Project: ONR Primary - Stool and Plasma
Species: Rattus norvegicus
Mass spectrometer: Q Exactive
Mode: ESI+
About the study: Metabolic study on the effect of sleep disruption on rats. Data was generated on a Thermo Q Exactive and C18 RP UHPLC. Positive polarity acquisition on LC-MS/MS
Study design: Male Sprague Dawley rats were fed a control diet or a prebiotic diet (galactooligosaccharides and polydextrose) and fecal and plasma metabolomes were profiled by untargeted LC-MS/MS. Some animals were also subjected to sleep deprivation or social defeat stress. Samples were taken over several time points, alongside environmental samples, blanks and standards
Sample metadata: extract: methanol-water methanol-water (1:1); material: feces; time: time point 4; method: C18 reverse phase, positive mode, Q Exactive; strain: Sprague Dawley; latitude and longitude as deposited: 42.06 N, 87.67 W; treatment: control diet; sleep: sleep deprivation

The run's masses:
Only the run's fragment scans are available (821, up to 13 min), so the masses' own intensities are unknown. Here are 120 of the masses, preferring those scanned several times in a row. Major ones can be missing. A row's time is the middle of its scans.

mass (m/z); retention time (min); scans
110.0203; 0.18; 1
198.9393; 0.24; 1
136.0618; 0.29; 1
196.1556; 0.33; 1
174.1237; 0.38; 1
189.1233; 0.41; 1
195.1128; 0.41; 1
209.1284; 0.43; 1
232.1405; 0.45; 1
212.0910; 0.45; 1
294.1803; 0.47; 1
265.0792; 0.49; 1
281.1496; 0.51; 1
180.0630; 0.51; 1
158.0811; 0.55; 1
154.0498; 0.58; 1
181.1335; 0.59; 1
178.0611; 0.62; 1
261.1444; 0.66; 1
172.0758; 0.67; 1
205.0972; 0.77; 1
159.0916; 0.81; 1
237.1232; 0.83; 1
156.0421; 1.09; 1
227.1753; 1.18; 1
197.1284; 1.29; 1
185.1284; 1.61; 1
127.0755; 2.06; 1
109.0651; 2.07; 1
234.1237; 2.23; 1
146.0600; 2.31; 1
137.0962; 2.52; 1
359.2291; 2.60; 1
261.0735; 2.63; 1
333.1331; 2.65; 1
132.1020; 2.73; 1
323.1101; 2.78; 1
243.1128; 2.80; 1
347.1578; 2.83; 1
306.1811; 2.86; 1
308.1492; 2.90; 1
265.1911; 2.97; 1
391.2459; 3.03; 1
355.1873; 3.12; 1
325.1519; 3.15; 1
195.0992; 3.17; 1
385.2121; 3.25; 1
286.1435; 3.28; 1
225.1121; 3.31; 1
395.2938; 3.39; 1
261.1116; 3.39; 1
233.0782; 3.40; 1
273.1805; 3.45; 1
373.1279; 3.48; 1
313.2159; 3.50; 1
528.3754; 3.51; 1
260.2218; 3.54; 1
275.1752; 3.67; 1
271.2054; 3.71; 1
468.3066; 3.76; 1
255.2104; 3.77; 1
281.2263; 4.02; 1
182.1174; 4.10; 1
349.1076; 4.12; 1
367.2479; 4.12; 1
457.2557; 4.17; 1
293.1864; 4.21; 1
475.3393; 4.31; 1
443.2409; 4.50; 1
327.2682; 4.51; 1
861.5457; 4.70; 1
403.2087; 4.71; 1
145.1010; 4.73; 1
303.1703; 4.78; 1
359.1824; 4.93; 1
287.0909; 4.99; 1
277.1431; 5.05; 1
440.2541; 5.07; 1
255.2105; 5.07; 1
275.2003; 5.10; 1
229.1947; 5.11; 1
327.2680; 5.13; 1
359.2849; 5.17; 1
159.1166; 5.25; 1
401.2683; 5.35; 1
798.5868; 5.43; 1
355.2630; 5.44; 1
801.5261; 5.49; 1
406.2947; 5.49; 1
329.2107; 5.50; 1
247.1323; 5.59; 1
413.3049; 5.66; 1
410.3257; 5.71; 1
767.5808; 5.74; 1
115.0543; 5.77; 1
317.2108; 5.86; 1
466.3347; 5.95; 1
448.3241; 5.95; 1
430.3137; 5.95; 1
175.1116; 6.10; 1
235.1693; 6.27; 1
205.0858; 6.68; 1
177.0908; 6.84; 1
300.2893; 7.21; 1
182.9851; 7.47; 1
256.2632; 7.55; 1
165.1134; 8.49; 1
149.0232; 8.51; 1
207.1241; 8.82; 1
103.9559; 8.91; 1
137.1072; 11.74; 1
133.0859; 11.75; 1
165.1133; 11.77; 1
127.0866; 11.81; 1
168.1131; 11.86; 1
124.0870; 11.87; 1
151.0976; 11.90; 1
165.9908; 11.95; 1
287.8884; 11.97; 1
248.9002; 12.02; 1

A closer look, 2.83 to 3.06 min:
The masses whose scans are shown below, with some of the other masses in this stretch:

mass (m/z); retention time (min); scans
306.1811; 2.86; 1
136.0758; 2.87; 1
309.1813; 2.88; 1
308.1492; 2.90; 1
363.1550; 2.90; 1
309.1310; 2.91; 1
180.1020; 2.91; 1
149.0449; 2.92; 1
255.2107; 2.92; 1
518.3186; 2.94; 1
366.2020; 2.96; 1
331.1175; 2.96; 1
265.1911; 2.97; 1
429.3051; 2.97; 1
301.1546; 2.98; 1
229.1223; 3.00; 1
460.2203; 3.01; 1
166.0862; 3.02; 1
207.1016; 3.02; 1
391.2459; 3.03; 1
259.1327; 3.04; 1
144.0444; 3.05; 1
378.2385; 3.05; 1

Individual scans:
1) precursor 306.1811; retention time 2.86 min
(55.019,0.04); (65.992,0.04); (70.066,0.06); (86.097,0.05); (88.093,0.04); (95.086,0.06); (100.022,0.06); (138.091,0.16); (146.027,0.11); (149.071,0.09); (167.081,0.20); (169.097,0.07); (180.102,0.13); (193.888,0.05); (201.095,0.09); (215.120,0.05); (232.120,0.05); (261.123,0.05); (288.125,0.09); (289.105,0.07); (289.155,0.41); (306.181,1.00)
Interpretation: Tentative composition C16H24N3O3+.
Annotated peaks: 55.019 C3H3O+ | 70.066 C4H8N+ | 86.097 C5H12N+ | 95.086 C7H11+ | 138.091 C8H12NO+ | 149.071 C8H9N2O+ | 167.081 C8H11N2O2+ | 169.097 C8H13N2O2+ | 180.102 C10H14NO2+ | 232.120 C13H16N2O2+• | 261.123 C14H17N2O3+ (loss of C2H7N) | 289.155 C16H21N2O3+ (loss of NH3) | 306.181 C16H24N3O3+ (precursor)

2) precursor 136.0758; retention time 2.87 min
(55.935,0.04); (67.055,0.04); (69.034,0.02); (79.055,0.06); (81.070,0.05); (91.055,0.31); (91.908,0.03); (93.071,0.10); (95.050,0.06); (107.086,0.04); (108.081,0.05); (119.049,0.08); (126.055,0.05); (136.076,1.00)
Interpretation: The ion is C8H10NO+. May be an in-source fragment.
Annotated peaks: 67.055 C5H7+ (loss of C3H3NO) | 69.034 C4H5O+ (loss of C4H5N) | 79.055 C6H7+ (loss of C2H3NO) | 81.070 C6H9+ (loss of C2HNO) | 91.055 C7H7+ (loss of CH3NO) | 93.071 C7H9+ (loss of HNCO) | 95.050 C6H7O+ (loss of C2H3N) | 108.081 C7H10N+ (loss of CO) | 119.049 C8H7O+ (loss of NH3) | 136.076 C8H10NO+ (precursor)

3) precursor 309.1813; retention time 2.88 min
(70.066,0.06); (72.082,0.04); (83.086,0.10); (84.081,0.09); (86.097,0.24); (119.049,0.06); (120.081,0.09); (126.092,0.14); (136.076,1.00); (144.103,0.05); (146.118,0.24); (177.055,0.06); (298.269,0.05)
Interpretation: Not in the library, but it fragments like H-Tyr-Leu-OH (CC(C)CC(NC(=O)C(N)Cc1ccc(O)cc1)C(=O)O) offset by +14.0157 = +CH2. So [M+H]+ of C16H24N2O4. The formula is firmer than the structure.
Annotated peaks: 70.066 C4H8N+ | 72.082 C4H10N+ | 84.081 C5H10N+ | 86.097 C5H12N+ | 119.049 C8H7O+ | 120.081 C8H10N+ | 136.076 C8H10NO+ | 146.118 C7H16NO2+

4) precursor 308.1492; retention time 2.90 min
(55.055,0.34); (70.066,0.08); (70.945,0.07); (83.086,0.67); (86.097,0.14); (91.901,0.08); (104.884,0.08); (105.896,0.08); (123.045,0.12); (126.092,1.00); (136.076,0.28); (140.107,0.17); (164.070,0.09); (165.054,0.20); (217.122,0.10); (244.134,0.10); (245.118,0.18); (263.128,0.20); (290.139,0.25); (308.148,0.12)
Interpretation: The ion is C16H22NO5+.
Annotated peaks: 55.055 C4H7+ | 70.066 C4H8N+ | 83.086 C6H11+ | 86.097 C5H12N+ | 123.045 C7H7O2+ | 126.092 C7H12NO+ | 136.076 C8H10NO+ | 140.107 C8H14NO+ | 164.070 C9H10NO2+ | 165.054 C9H9O3+ | 244.134 C15H18NO2+ (loss of CH2O2 + H2O) | 245.118 C15H17O3+ (loss of CH5NO2) | 263.128 C15H19O4+ (loss of CH3NO) | 290.139 C16H20NO4+ (loss of H2O) | 308.148 C16H22NO5+ (precursor)

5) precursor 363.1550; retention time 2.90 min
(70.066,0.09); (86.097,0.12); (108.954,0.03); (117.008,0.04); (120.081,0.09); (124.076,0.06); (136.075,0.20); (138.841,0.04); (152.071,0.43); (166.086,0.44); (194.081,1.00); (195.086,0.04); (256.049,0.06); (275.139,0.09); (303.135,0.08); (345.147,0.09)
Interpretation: Tentative composition C18H23N2O6+.
Annotated peaks: 70.066 C4H8N+ | 86.097 C5H12N+ | 120.081 C8H10N+ | 124.076 C7H10NO+ | 136.075 C8H10NO+ | 152.071 C8H10NO2+ | 166.086 C9H12NO2+ | 194.081 C10H12NO3+ | 275.139 C15H19N2O3+ (loss of C3H4O3)

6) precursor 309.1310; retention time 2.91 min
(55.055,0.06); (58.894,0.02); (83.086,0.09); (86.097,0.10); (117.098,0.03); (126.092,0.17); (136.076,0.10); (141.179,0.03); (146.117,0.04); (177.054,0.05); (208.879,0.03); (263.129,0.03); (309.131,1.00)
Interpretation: Small ions: 136.076 C8H10NO+, 126.092 C7H12NO+, 86.097 C5H12N+. Commonly read as 136.076 (tyrosine immonium), 86.097 (leucine or isoleucine immonium), though other structures fit.

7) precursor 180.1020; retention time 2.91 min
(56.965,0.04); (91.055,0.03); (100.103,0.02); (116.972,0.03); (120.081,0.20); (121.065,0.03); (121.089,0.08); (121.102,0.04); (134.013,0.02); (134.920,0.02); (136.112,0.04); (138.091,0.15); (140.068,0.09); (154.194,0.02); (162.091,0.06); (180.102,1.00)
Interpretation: The ion is C10H14NO2+.
Annotated peaks: 91.055 C7H7+ (loss of C3H7NO2) | 120.081 C8H10N+ (loss of C2H4O2) | 121.065 C8H9O+ (loss of C2H5NO) | 121.089 C8H11N+• | 121.102 C9H13+ (loss of CHNO2) | 136.112 C9H14N+ (loss of CO2) | 138.091 C8H12NO+ (loss of C2H2O) | 162.091 C10H12NO+ (loss of H2O) | 180.102 C10H14NO2+ (precursor)

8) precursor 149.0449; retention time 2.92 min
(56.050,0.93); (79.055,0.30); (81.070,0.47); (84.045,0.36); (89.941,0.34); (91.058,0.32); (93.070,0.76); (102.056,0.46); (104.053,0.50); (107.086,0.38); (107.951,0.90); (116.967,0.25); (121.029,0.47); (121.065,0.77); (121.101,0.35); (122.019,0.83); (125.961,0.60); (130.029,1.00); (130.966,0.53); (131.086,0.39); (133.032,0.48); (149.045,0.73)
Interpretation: Unknown.

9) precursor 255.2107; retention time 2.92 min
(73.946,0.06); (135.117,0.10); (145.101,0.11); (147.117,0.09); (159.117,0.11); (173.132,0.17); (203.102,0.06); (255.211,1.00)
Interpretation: The ion is C19H27+.
Annotated peaks: 135.117 C10H15+ | 145.101 C11H13+ | 147.117 C11H15+ | 159.117 C12H15+ (loss of C7H12) | 173.132 C13H17+ (loss of C6H10) | 255.211 C19H27+ (precursor)

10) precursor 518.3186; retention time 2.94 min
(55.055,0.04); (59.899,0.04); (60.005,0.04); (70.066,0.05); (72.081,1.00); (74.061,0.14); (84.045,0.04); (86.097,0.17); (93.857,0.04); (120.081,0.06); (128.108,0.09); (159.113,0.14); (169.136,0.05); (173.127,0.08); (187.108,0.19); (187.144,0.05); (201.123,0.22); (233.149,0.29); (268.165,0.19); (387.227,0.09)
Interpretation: Ion C23H44N5O8+, likely [M+H]+ of C23H43N5O8; structure open. Class: Carboxylic acids and derivatives.
Annotated peaks: 70.066 C4H8N+ | 72.081 C4H10N+ | 74.061 C3H8NO+ | 84.045 C4H6NO+ | 86.097 C5H12N+ | 120.081 C8H10N+ | 128.108 C7H14NO+ | 159.113 C7H15N2O2+ | 187.108 C8H15N2O3+ | 187.144 C9H19N2O2+ | 201.123 C9H17N2O3+ | 233.149 C10H21N2O4+ | 268.165 C13H22N3O3+

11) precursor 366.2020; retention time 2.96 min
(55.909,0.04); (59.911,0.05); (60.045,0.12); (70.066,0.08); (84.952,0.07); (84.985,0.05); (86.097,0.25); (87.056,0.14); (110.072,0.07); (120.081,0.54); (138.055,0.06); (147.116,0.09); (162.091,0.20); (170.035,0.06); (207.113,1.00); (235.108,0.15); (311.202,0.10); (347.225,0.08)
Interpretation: Ion C18H28N3O5+, likely [M+H]+ of C18H27N3O5; structure open. Class: Polypeptides.
Ranked candidates for C18H27N3O5 [M+H]+: 20% Ser-Phe-Leu, CC(C)CC(NC(=O)C(Cc1ccccc1)NC(=O)C(N)CO)C(=O)O | 14% Ser-Phe-Ile, CCC(C)C(NC(=O)C(Cc1ccccc1)NC(=O)C(N)CO)C(=O)O | 66% other
Annotated peaks: 60.045 C2H6NO+ | 70.066 C4H8N+ | 86.097 C5H12N+ | 87.056 C3H7N2O+ | 110.072 C5H8N3+ | 120.081 C8H10N+ | 138.055 C7H8NO2+ | 147.116 C11H15+ | 162.091 C10H12NO+ | 207.113 C11H15N2O2+ | 235.108 C12H15N2O3+

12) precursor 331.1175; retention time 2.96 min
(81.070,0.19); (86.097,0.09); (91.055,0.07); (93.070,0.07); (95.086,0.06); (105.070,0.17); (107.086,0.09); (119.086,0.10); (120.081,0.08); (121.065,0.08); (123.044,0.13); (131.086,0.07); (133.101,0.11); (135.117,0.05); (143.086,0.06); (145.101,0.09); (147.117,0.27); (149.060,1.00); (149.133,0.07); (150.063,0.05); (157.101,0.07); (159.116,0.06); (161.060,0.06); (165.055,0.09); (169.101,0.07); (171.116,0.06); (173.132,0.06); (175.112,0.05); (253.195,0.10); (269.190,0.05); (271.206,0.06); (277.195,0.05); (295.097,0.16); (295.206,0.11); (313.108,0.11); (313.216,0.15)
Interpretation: Tentative composition C18H19O6+.
Annotated peaks: 81.070 C6H9+ | 91.055 C7H7+ | 93.070 C7H9+ | 95.086 C7H11+ | 105.070 C8H9+ | 107.086 C8H11+ | 119.086 C9H11+ | 121.065 C8H9O+ | 123.044 C7H7O2+ | 131.086 C10H11+ | 133.101 C10H13+ | 135.117 C10H15+ | 143.086 C11H11+ | 145.101 C11H13+ | 147.117 C11H15+ | 149.060 C9H9O2+ | 157.101 C12H13+ | 159.116 C12H15+ | 161.060 C10H9O2+ | 165.055 C9H9O3+ | 169.101 C13H13+ | 171.116 C13H15+ | 175.112 C12H15O+ | 295.097 C18H15O4+ (loss of 2 H2O) | 313.108 C18H17O5+ (loss of H2O)

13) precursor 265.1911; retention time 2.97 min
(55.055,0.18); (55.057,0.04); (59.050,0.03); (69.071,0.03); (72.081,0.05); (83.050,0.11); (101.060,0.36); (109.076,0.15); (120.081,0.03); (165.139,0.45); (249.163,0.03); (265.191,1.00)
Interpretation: Tentative composition C15H25N2O2+.
Annotated peaks: 55.055 C4H7+ | 59.050 C3H7O+ | 69.071 C5H9+ | 72.081 C4H10N+ | 83.050 C5H7O+ | 101.060 C5H9O2+ | 109.076 C6H9N2+ | 120.081 C8H10N+ | 165.139 C10H17N2+ | 265.191 C15H25N2O2+ (precursor)

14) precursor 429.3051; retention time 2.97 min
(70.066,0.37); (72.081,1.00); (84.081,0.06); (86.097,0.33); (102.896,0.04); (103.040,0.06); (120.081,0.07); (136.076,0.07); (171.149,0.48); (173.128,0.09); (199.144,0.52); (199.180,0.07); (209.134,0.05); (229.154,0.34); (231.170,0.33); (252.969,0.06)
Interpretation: Tentative composition C21H41N4O5+. A better scan would help confirm this.
Annotated peaks: 70.066 C4H8N+ | 72.081 C4H10N+ | 84.081 C5H10N+ | 86.097 C5H12N+ | 120.081 C8H10N+ | 136.076 C8H10NO+ | 171.149 C9H19N2O+ | 173.128 C8H17N2O2+ | 199.144 C10H19N2O2+ | 199.180 C11H23N2O+ | 209.134 C16H17+ | 229.154 C11H21N2O3+ | 231.170 C11H23N2O3+

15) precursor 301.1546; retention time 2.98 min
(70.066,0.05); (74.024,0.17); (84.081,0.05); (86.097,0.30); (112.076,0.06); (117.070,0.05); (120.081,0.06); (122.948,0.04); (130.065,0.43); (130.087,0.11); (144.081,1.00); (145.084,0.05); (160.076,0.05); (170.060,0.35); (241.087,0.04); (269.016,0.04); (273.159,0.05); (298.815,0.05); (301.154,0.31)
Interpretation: The ion is C17H21N2O3+.
Annotated peaks: 70.066 C4H8N+ | 74.024 C2H4NO2+ | 84.081 C5H10N+ | 86.097 C5H12N+ | 112.076 C6H10NO+ | 117.070 C9H9+ | 120.081 C8H10N+ | 130.065 C9H8N+ | 130.087 C6H12NO2+ | 144.081 C10H10N+ | 160.076 C10H10NO+ | 170.060 C11H8NO+ | 301.154 C17H21N2O3+ (precursor)

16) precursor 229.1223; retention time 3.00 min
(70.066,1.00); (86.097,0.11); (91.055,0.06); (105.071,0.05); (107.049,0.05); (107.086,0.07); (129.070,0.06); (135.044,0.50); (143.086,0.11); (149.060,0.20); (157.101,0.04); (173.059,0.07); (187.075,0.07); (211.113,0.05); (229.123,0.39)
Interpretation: Small ions: 143.086 C11H11+, 129.070 C10H9+, 107.086 C8H11+, 107.049 C7H7O+, 105.071 C8H9+, 86.097 C5H12N+.

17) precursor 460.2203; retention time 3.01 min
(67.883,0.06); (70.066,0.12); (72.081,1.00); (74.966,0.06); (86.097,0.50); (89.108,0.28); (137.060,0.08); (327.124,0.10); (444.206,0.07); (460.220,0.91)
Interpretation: Ion C25H31N3NaO4+, likely [M+Na]+ of C25H31N3O4; structure open. A better scan would help confirm this.
Ranked candidates for C25H31N3O4 [M+Na]+: 10% Dicoumaroyl Spermidine, O=C(C=Cc1ccc(O)cc1)NCCCCNCCCNC(=O)C=Cc1ccc(O)cc1 | 9% O=C1CC(c2ccc(O)cc2)NCCCN(C(=O)C=Cc2ccc(O)cc2)CCCCN1 | 6% Lunarine, O=C1CCC23C=CC(=O)NCCCCNCCCNC(=O)C=Cc4ccc(c2c4)OC3C1 | 75% other
Annotated peaks: 70.066 C4H8N+ | 72.081 C4H10N+ | 86.097 C5H12N+ | 89.108 C4H13N2+ | 137.060 C8H9O2+ | 460.220 C25H31N3NaO4+ (precursor)

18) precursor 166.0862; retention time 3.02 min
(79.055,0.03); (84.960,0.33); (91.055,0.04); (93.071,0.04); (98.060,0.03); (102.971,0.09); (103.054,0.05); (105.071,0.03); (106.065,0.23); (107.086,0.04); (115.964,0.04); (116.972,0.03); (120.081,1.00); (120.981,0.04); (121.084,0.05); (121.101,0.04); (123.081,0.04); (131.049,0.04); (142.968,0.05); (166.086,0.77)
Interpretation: Likely Phenylalanine, NC(Cc1ccccc1)C(=O)O (C9H11NO2, [M+H]+).
Ranked candidates for C9H11NO2 [M+H]+: 81% Phenylalanine, NC(Cc1ccccc1)C(=O)O | 19% other
Annotated peaks: 91.055 C7H7+ benzyl/tropylium | 103.054 C8H7+ (loss of CH5NO2) | 106.065 C7H8N+ (loss of C2H4O2) | 107.086 C8H11+ (loss of CHNO2) | 120.081 C8H10N+ phenylalanine immonium | 123.081 C8H11O+ (loss of HNCO) | 166.086 C9H12NO2+ (precursor)

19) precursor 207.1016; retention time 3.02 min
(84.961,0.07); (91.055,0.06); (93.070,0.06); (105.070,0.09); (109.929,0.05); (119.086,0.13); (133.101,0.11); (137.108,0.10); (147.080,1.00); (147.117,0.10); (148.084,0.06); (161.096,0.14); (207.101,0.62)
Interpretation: The ion is C12H15O3+.
Annotated peaks: 91.055 C7H7+ | 93.070 C7H9+ | 105.070 C8H9+ | 119.086 C9H11+ (loss of C3H4O3) | 133.101 C10H13+ (loss of C2H2O3) | 147.080 C10H11O+ (loss of C2H4O2) | 161.096 C11H13O+ (loss of CH2O2) | 207.101 C12H15O3+ (precursor)

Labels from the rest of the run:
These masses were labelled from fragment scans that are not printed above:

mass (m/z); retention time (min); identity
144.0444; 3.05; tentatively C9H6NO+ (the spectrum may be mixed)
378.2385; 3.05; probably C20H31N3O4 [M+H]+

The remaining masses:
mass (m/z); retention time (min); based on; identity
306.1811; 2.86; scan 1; tentatively C16H24N3O3+
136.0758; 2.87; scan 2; C8H10NO+
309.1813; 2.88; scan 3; probably C16H24N2O4 [M+H]+
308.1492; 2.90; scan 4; C16H22NO5+
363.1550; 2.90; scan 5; tentatively C18H23N2O6+
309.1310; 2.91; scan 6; unknown
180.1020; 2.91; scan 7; C10H14NO2+
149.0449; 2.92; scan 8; unknown
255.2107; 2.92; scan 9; C19H27+
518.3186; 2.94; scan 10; probably C23H43N5O8 [M+H]+
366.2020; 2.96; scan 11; probably C18H27N3O5 [M+H]+
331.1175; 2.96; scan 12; tentatively C18H19O6+
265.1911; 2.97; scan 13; tentatively C15H25N2O2+
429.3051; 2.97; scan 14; tentatively C21H41N4O5+
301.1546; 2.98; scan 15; C17H21N2O3+
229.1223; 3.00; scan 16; unknown
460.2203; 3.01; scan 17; probably C25H31N3O4 [M+Na]+
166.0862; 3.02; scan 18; likely Phenylalanine, C9H11NO2 [M+H]+
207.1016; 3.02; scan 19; C12H15O3+
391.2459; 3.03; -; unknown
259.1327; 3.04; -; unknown